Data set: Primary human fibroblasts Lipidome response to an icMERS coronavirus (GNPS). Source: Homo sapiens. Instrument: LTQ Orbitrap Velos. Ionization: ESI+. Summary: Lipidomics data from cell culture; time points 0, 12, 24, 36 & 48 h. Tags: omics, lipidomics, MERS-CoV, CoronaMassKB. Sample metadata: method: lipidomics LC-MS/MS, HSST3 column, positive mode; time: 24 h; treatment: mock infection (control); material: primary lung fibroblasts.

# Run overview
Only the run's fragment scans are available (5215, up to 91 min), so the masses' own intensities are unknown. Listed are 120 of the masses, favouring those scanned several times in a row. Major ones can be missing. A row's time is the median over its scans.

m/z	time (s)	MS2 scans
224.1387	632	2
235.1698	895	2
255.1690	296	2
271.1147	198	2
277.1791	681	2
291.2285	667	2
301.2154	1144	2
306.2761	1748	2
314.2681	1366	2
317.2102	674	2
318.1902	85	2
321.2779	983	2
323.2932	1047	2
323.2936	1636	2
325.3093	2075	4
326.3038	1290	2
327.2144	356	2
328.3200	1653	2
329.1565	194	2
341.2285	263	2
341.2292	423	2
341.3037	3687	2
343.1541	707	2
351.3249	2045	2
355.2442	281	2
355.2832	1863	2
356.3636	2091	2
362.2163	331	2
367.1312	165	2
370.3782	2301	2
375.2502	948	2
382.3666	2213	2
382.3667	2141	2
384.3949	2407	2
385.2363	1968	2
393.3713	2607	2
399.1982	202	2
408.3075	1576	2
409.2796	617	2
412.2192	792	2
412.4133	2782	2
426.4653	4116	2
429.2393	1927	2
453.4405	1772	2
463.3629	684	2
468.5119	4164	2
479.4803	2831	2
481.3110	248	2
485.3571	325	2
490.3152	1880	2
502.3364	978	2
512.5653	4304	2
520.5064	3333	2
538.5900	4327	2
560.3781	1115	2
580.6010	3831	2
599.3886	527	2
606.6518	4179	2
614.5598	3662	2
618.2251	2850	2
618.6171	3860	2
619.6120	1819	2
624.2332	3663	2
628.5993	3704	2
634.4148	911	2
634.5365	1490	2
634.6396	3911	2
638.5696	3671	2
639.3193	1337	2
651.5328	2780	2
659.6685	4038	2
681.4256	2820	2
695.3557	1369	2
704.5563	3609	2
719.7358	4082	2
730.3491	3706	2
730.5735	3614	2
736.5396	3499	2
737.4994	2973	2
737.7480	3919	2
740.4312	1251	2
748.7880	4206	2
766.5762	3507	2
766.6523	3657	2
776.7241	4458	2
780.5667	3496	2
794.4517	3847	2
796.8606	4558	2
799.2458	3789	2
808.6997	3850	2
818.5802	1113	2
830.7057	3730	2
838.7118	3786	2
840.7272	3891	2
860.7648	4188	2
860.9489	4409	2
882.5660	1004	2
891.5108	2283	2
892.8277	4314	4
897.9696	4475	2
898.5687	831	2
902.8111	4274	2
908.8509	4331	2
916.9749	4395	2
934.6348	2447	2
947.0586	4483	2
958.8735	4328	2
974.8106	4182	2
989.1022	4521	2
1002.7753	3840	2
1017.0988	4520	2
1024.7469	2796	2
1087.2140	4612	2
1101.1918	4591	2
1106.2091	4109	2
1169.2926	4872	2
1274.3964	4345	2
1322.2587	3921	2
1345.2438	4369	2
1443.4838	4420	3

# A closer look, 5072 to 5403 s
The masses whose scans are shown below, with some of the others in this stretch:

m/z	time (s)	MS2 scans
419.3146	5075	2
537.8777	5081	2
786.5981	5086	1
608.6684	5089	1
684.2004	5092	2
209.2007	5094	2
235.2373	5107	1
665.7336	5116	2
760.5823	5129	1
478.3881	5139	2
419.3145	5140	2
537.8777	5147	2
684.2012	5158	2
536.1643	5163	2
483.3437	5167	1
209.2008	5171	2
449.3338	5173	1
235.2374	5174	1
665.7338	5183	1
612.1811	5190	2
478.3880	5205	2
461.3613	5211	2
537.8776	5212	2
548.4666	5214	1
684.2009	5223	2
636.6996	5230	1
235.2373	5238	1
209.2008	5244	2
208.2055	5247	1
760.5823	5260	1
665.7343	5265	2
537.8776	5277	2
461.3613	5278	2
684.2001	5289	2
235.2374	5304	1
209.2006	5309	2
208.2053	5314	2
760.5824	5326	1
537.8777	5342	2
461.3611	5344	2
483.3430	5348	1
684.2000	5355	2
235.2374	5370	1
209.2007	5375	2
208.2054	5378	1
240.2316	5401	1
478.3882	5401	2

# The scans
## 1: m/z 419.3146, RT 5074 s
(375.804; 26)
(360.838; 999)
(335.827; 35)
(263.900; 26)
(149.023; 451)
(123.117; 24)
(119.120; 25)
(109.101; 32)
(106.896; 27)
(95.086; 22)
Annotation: C26H43O4+; most likely C26H42O4 as [M+H]+. No structure assigned. Much of the strong signal is not assigned to this ion.

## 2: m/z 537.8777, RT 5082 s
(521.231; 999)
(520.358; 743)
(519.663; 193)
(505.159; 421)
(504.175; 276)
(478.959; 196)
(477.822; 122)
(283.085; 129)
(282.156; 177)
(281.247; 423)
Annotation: Likely inorganic or metal-containing ion. This scan alone may not settle the call. Confidence 0.78.

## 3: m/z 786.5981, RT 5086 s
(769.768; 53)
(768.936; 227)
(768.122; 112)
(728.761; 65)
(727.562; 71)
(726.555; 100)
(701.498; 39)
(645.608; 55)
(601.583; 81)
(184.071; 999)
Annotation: Best ion formula, uncertain: C44H85NO8P+.

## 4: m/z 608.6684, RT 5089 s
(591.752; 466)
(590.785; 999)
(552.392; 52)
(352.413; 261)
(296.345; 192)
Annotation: Likely inorganic or metal-containing ion. Confidence 0.80.

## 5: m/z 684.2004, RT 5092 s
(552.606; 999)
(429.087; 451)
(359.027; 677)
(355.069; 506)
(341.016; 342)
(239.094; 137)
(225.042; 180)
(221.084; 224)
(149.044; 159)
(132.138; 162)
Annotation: Likely siloxane background ion. Confidence 0.95.

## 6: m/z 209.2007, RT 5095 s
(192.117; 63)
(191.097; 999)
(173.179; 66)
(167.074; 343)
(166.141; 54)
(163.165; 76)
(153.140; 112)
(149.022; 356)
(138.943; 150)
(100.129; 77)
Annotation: The ion is C13H25N2+. This scan alone may not settle the call. Much of the strong signal is not assigned to this ion.

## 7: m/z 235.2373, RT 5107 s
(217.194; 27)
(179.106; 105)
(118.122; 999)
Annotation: The ion is C12H31N2O2+. Confidence 0.97.
Fragment ions:
  m/z 118.122 C6H16NO+

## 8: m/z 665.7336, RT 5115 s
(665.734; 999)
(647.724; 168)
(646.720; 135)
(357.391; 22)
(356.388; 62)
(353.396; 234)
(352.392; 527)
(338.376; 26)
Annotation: Likely inorganic or metal-containing ion. This scan alone may not settle the call. Confidence 0.78.

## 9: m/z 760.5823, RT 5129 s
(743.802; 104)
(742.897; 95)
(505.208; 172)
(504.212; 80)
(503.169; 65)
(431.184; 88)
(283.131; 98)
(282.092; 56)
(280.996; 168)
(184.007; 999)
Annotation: The ion is C42H83NO8P+. Confidence 0.97.
Fragment ions:
  m/z 283.131 C11H24O6P+

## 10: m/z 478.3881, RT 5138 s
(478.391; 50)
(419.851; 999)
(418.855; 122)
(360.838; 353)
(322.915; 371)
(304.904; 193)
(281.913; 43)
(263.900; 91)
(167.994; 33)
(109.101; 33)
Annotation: Best ion formula, uncertain: C29H52NO4+. This scan alone may not settle the call. Much of the strong signal is not assigned to this ion.

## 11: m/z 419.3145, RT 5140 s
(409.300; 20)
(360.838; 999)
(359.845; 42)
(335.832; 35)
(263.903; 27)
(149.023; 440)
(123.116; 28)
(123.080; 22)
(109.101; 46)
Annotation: C26H43O4+; most likely C26H42O4 as [M+H]+. No structure assigned. Much of the strong signal is not assigned to this ion.

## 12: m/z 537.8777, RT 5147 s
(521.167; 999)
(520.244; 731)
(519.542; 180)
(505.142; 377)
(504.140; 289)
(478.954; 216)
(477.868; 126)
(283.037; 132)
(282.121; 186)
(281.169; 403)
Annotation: Likely inorganic or metal-containing ion. This scan alone may not settle the call. Confidence 0.78.

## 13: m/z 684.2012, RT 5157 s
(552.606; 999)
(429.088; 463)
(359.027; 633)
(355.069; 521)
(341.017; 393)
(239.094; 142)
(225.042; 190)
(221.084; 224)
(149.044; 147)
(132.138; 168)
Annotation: Likely siloxane background ion. Confidence 0.95.

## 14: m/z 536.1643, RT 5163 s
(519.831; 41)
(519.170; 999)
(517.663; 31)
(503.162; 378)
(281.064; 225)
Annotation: Likely siloxane background ion. This scan alone may not settle the call. Confidence 0.93.

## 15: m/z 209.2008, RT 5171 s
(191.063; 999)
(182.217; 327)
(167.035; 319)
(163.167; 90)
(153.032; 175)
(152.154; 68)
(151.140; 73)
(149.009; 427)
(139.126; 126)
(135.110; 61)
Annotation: The ion is C13H25N2+. This scan alone may not settle the call. Much of the strong signal is not assigned to this ion.

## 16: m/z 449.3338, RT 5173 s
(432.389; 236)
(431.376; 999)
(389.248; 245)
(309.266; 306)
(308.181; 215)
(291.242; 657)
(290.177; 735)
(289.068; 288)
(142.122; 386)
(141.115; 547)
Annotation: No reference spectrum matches. Formula: undetermined. Low-mass fragments fit 142.122 C8H16NO+.

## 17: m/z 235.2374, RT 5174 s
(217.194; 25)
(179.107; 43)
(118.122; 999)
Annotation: The ion is C12H31N2O2+. Confidence 0.97.
Fragment ions:
  m/z 118.122 C6H16NO+

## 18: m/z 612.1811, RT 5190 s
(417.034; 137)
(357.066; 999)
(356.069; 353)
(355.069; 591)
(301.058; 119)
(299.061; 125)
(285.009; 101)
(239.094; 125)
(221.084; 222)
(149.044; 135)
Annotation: Likely siloxane background ion. This scan alone may not settle the call. Confidence 0.93.

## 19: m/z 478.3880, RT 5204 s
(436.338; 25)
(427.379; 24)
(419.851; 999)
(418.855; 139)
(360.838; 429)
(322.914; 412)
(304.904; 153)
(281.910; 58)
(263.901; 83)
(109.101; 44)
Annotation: Best ion formula, uncertain: C29H52NO4+. This scan alone may not settle the call. Much of the strong signal is not assigned to this ion.

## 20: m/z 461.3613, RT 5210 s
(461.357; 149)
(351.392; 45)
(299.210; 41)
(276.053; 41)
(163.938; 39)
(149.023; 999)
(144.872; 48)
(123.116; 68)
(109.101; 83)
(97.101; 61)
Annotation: C29H49O4+; most likely C29H48O4 as [M+H]+. No structure assigned. Confidence 0.88. Class: Benzene and substituted derivatives.
Ranked candidates for C29H48O4 [M+H]+:
  1-O-decyl 2-O-undecyl benzene-1,2-dicarboxylate, CCCCCCCCCCCOC(=O)c1ccccc1C(=O)OCCCCCCCCCC, p=0.19
  2-henicosoxycarbonylbenzoic acid, CCCCCCCCCCCCCCCCCCCCCOC(=O)c1ccccc1C(=O)O, p=0.07
  1-O-decyl 2-O-(9-methyldecyl) benzene-1,2-dicarboxylate, CCCCCCCCCCOC(=O)c1ccccc1C(=O)OCCCCCCCCC(C)C, p=0.03
  none of these, p=0.71
Fragment ions:
  m/z 97.101 C7H13+
  m/z 109.101 C8H13+
  m/z 123.116 C9H15+
  m/z 149.023 C8H5O3+
  m/z 461.357 C29H49O4+ (precursor)

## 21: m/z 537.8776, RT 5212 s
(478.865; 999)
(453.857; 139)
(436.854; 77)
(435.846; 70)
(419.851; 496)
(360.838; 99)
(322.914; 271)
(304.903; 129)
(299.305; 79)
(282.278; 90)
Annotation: Likely inorganic or metal-containing ion. Confidence 0.80.

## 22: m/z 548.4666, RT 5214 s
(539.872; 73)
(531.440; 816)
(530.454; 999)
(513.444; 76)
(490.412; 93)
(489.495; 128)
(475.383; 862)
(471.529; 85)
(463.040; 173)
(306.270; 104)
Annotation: The ion is C34H62NO4+. Confidence 0.91.
Fragment ions:
  m/z 530.454 C34H60NO3+ (loss of H2O)
  m/z 531.440 C34H59O4+ (loss of NH3)

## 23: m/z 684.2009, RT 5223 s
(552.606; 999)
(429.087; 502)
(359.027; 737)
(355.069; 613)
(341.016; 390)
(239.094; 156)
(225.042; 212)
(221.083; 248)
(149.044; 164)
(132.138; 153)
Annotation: Likely siloxane background ion. Confidence 0.95.

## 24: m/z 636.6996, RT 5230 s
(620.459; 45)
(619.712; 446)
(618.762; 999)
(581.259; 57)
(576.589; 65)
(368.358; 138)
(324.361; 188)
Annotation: Best ion formula, uncertain: C43H90NO+.

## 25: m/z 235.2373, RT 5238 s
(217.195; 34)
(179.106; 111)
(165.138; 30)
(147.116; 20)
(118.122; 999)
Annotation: The ion is C12H31N2O2+. Confidence 0.97.
Fragment ions:
  m/z 118.122 C6H16NO+

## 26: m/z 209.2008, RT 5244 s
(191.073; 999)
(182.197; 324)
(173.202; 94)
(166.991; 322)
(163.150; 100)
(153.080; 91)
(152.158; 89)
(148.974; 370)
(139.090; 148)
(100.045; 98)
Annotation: The ion is C13H25N2+. This scan alone may not settle the call. Much of the strong signal is not assigned to this ion.

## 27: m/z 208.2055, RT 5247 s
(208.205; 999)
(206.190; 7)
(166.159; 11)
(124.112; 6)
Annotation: C14H26N+; most likely C14H25N as [M+H]+. No structure assigned. Confidence 0.71.
Fragment ions:
  m/z 124.112 C8H14N+ (loss of C6H12)
  m/z 166.159 C11H20N+ (loss of C3H6)
  m/z 208.205 C14H26N+ (precursor)

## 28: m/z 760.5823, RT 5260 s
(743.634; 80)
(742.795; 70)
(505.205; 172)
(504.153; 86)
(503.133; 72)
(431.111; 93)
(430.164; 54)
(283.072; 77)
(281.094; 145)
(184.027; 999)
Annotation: The ion is C42H83NO8P+. Confidence 0.91. Class: Glycerophospholipids.
Fragment ions:
  m/z 184.027 C8H9O3P+•
  m/z 283.072 C13H16O5P+

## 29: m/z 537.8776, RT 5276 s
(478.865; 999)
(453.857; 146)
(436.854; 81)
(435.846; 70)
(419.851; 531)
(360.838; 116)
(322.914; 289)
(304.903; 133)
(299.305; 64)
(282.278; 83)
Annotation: Likely inorganic or metal-containing ion. Confidence 0.80.

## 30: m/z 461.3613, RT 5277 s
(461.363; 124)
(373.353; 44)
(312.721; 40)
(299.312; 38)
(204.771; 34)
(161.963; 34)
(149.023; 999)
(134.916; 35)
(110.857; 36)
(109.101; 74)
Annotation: Best ion formula, uncertain: C29H49O4+. Confidence 0.71.
Ranked candidates for C29H48O4 [M+H]+:
  1-O-decyl 2-O-undecyl benzene-1,2-dicarboxylate, CCCCCCCCCCCOC(=O)c1ccccc1C(=O)OCCCCCCCCCC, p=0.16
  1-O-decyl 2-O-(9-methyldecyl) benzene-1,2-dicarboxylate, CCCCCCCCCCOC(=O)c1ccccc1C(=O)OCCCCCCCCC(C)C, p=0.07
  1-O-hexadecyl 2-O-(3-methylbutyl) benzene-1,2-dicarboxylate, CCCCCCCCCCCCCCCCOC(=O)c1ccccc1C(=O)OCCC(C)C, p=0.04
  2-O-(8-methylnonyl) 1-O-undecyl benzene-1,2-dicarboxylate, CCCCCCCCCCCOC(=O)c1ccccc1C(=O)OCCCCCCCC(C)C, p=0.04
  2-O-hexan-3-yl 1-O-pentadecyl benzene-1,2-dicarboxylate, CCCCCCCCCCCCCCCOC(=O)c1ccccc1C(=O)OC(CC)CCC, p=0.04
  none of these, p=0.65
Fragment ions:
  m/z 109.101 C8H13+
  m/z 149.023 C8H5O3+
  m/z 461.363 C29H49O4+ (precursor)

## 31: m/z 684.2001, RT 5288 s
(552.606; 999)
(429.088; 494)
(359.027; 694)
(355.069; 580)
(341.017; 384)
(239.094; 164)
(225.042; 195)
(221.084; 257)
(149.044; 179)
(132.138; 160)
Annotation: Likely siloxane background ion. Confidence 0.95.

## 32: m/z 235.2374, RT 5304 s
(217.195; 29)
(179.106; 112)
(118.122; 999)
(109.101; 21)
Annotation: The ion is C12H31N2O2+. Confidence 0.97.
Fragment ions:
  m/z 118.122 C6H16NO+

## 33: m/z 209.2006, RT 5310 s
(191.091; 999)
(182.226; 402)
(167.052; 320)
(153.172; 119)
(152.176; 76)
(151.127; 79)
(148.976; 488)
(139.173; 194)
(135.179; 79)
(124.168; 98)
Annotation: The ion is C13H25N2+. This scan alone may not settle the call. Much of the strong signal is not assigned to this ion.

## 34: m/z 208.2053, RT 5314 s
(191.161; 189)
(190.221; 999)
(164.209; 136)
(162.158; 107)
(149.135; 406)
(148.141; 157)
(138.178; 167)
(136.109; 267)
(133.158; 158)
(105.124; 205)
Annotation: Best ion formula, uncertain: C14H26N+. This scan alone may not settle the call. Much of the strong signal is not assigned to this ion.

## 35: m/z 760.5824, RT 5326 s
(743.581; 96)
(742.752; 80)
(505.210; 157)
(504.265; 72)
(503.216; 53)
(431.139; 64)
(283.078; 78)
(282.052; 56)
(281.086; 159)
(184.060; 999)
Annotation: The ion is C42H83NO8P+. Confidence 0.91.
Fragment ions:
  m/z 184.060 C8H10NO4+

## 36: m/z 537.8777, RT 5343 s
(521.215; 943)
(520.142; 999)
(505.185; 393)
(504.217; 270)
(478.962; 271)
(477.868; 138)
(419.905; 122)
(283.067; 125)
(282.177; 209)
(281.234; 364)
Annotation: Likely inorganic or metal-containing ion. This scan alone may not settle the call. Confidence 0.78.

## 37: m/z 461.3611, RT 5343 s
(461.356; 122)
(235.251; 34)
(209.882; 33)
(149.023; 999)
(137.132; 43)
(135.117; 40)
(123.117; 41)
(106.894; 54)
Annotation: Best ion formula, uncertain: C29H49O4+. Confidence 0.71.
Ranked candidates for C29H48O4 [M+H]+:
  1-O-decyl 2-O-undecyl benzene-1,2-dicarboxylate, CCCCCCCCCCCOC(=O)c1ccccc1C(=O)OCCCCCCCCCC, p=0.20
  1-O-decyl 2-O-(9-methyldecyl) benzene-1,2-dicarboxylate, CCCCCCCCCCOC(=O)c1ccccc1C(=O)OCCCCCCCCC(C)C, p=0.06
  1-O-hexadecyl 2-O-(3-methylbutyl) benzene-1,2-dicarboxylate, CCCCCCCCCCCCCCCCOC(=O)c1ccccc1C(=O)OCCC(C)C, p=0.04
  2-O-hexan-3-yl 1-O-pentadecyl benzene-1,2-dicarboxylate, CCCCCCCCCCCCCCCOC(=O)c1ccccc1C(=O)OC(CC)CCC, p=0.04
  2-O-(8-methylnonyl) 1-O-undecyl benzene-1,2-dicarboxylate, CCCCCCCCCCCOC(=O)c1ccccc1C(=O)OCCCCCCCC(C)C, p=0.03
  none of these, p=0.63
Fragment ions:
  m/z 123.117 C9H15+
  m/z 135.117 C10H15+
  m/z 137.132 C10H17+
  m/z 149.023 C8H5O3+
  m/z 461.356 C29H49O4+ (precursor)

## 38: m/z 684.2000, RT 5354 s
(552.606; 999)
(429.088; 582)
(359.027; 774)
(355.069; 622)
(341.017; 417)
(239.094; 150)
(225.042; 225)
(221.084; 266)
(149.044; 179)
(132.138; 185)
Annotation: Likely siloxane background ion. Confidence 0.95.

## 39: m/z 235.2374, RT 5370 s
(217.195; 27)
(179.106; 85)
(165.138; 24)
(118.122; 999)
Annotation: The ion is C12H31N2O2+. Confidence 0.97.
Fragment ions:
  m/z 118.122 C6H16NO+

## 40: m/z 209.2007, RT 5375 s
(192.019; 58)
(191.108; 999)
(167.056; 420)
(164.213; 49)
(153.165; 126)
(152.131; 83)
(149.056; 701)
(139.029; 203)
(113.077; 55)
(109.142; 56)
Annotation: The ion is C13H25N2+. This scan alone may not settle the call. Much of the strong signal is not assigned to this ion.

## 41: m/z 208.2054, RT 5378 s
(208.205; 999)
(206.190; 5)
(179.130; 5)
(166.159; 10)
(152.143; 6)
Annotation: The ion is C14H26N+. Confidence 1.00.
Fragment ions:
  m/z 152.143 C10H18N+ (loss of C4H8)
  m/z 166.159 C11H20N+ (loss of C3H6)
  m/z 208.205 C14H26N+ (precursor)

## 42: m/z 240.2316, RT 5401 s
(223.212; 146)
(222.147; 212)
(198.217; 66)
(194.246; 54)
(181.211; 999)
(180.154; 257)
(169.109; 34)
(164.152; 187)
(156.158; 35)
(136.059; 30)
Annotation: Best ion formula, uncertain: C15H30NO+. This scan alone may not settle the call. Much of the strong signal is not assigned to this ion.

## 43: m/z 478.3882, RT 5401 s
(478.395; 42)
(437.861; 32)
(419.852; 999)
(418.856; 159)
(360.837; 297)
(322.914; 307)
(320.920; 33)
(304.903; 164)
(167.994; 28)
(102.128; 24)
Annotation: Best ion formula, uncertain: C29H52NO4+. This scan alone may not settle the call. Much of the strong signal is not assigned to this ion.

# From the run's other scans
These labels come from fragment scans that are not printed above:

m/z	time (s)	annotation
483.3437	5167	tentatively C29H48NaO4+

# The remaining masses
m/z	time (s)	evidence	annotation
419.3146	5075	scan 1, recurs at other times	probably C26H42O4 [M+H]+ (the spectrum may be mixed) (perhaps background, or a peak's tail)
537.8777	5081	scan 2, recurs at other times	probably an inorganic or metal-containing ion (perhaps background, or a peak's tail)
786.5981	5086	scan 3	tentatively C44H85NO8P+
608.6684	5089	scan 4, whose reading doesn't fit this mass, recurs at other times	unknown (perhaps background, or a peak's tail)
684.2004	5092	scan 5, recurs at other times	probably a siloxane background ion (perhaps background, or a peak's tail)
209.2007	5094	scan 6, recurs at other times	probably C13H25N2+ (the spectrum may be mixed) (perhaps background, or a peak's tail)
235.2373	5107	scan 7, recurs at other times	C12H31N2O2+ (perhaps background, or a peak's tail)
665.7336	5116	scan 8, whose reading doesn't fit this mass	unknown
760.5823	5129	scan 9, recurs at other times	C42H83NO8P+ (perhaps background, or a peak's tail)
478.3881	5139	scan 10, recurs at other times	tentatively C29H52NO4+ (the spectrum may be mixed) (perhaps background, or a peak's tail)
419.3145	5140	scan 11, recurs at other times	probably C26H42O4 [M+H]+ (the spectrum may be mixed) (perhaps background, or a peak's tail)
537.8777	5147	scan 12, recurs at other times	probably an inorganic or metal-containing ion (perhaps background, or a peak's tail)
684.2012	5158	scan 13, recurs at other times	probably a siloxane background ion (perhaps background, or a peak's tail)
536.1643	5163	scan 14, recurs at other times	probably a siloxane background ion (perhaps background, or a peak's tail)
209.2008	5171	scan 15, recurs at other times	probably C13H25N2+ (the spectrum may be mixed) (perhaps background, or a peak's tail)
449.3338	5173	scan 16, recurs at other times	unknown (perhaps background, or a peak's tail)
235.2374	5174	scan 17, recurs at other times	C12H31N2O2+ (perhaps background, or a peak's tail)
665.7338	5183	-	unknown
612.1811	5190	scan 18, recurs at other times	probably a siloxane background ion (perhaps background, or a peak's tail)
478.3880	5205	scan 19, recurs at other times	tentatively C29H52NO4+ (the spectrum may be mixed) (perhaps background, or a peak's tail)
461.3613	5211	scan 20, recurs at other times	probably C29H48O4 [M+H]+ (perhaps background, or a peak's tail)
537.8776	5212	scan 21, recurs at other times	probably an inorganic or metal-containing ion (perhaps background, or a peak's tail)
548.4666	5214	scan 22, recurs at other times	C34H62NO4+ (perhaps background, or a peak's tail)
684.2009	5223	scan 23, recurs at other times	probably a siloxane background ion (perhaps background, or a peak's tail)
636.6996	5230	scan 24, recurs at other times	tentatively C43H90NO+ (perhaps background, or a peak's tail)
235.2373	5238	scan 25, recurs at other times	C12H31N2O2+ (perhaps background, or a peak's tail)
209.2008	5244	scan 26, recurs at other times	probably C13H25N2+ (the spectrum may be mixed) (perhaps background, or a peak's tail)
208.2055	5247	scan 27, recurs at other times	probably C14H25N [M+H]+ (perhaps background, or a peak's tail)
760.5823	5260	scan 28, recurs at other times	C42H83NO8P+ (perhaps background, or a peak's tail)
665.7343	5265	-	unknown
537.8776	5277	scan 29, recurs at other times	probably an inorganic or metal-containing ion (perhaps background, or a peak's tail)
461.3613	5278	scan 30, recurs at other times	tentatively C29H49O4+ (perhaps background, or a peak's tail)
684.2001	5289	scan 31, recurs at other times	probably a siloxane background ion (perhaps background, or a peak's tail)
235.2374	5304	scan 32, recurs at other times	C12H31N2O2+ (perhaps background, or a peak's tail)
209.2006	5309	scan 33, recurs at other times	probably C13H25N2+ (the spectrum may be mixed) (perhaps background, or a peak's tail)
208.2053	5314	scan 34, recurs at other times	tentatively C14H26N+ (the spectrum may be mixed) (perhaps background, or a peak's tail)
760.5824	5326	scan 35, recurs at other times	C42H83NO8P+ (perhaps background, or a peak's tail)
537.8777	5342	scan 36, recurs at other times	probably an inorganic or metal-containing ion (perhaps background, or a peak's tail)
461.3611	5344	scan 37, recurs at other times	tentatively C29H49O4+ (perhaps background, or a peak's tail)
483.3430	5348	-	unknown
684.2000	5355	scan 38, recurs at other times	probably a siloxane background ion (perhaps background, or a peak's tail)
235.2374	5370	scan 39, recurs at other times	C12H31N2O2+ (perhaps background, or a peak's tail)
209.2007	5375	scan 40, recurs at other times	probably C13H25N2+ (the spectrum may be mixed) (perhaps background, or a peak's tail)
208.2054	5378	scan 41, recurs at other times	C14H26N+ (perhaps background, or a peak's tail)
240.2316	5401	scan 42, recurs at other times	tentatively C15H30NO+ (the spectrum may be mixed) (perhaps background, or a peak's tail)
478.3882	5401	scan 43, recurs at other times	tentatively C29H52NO4+ (the spectrum may be mixed) (perhaps background, or a peak's tail)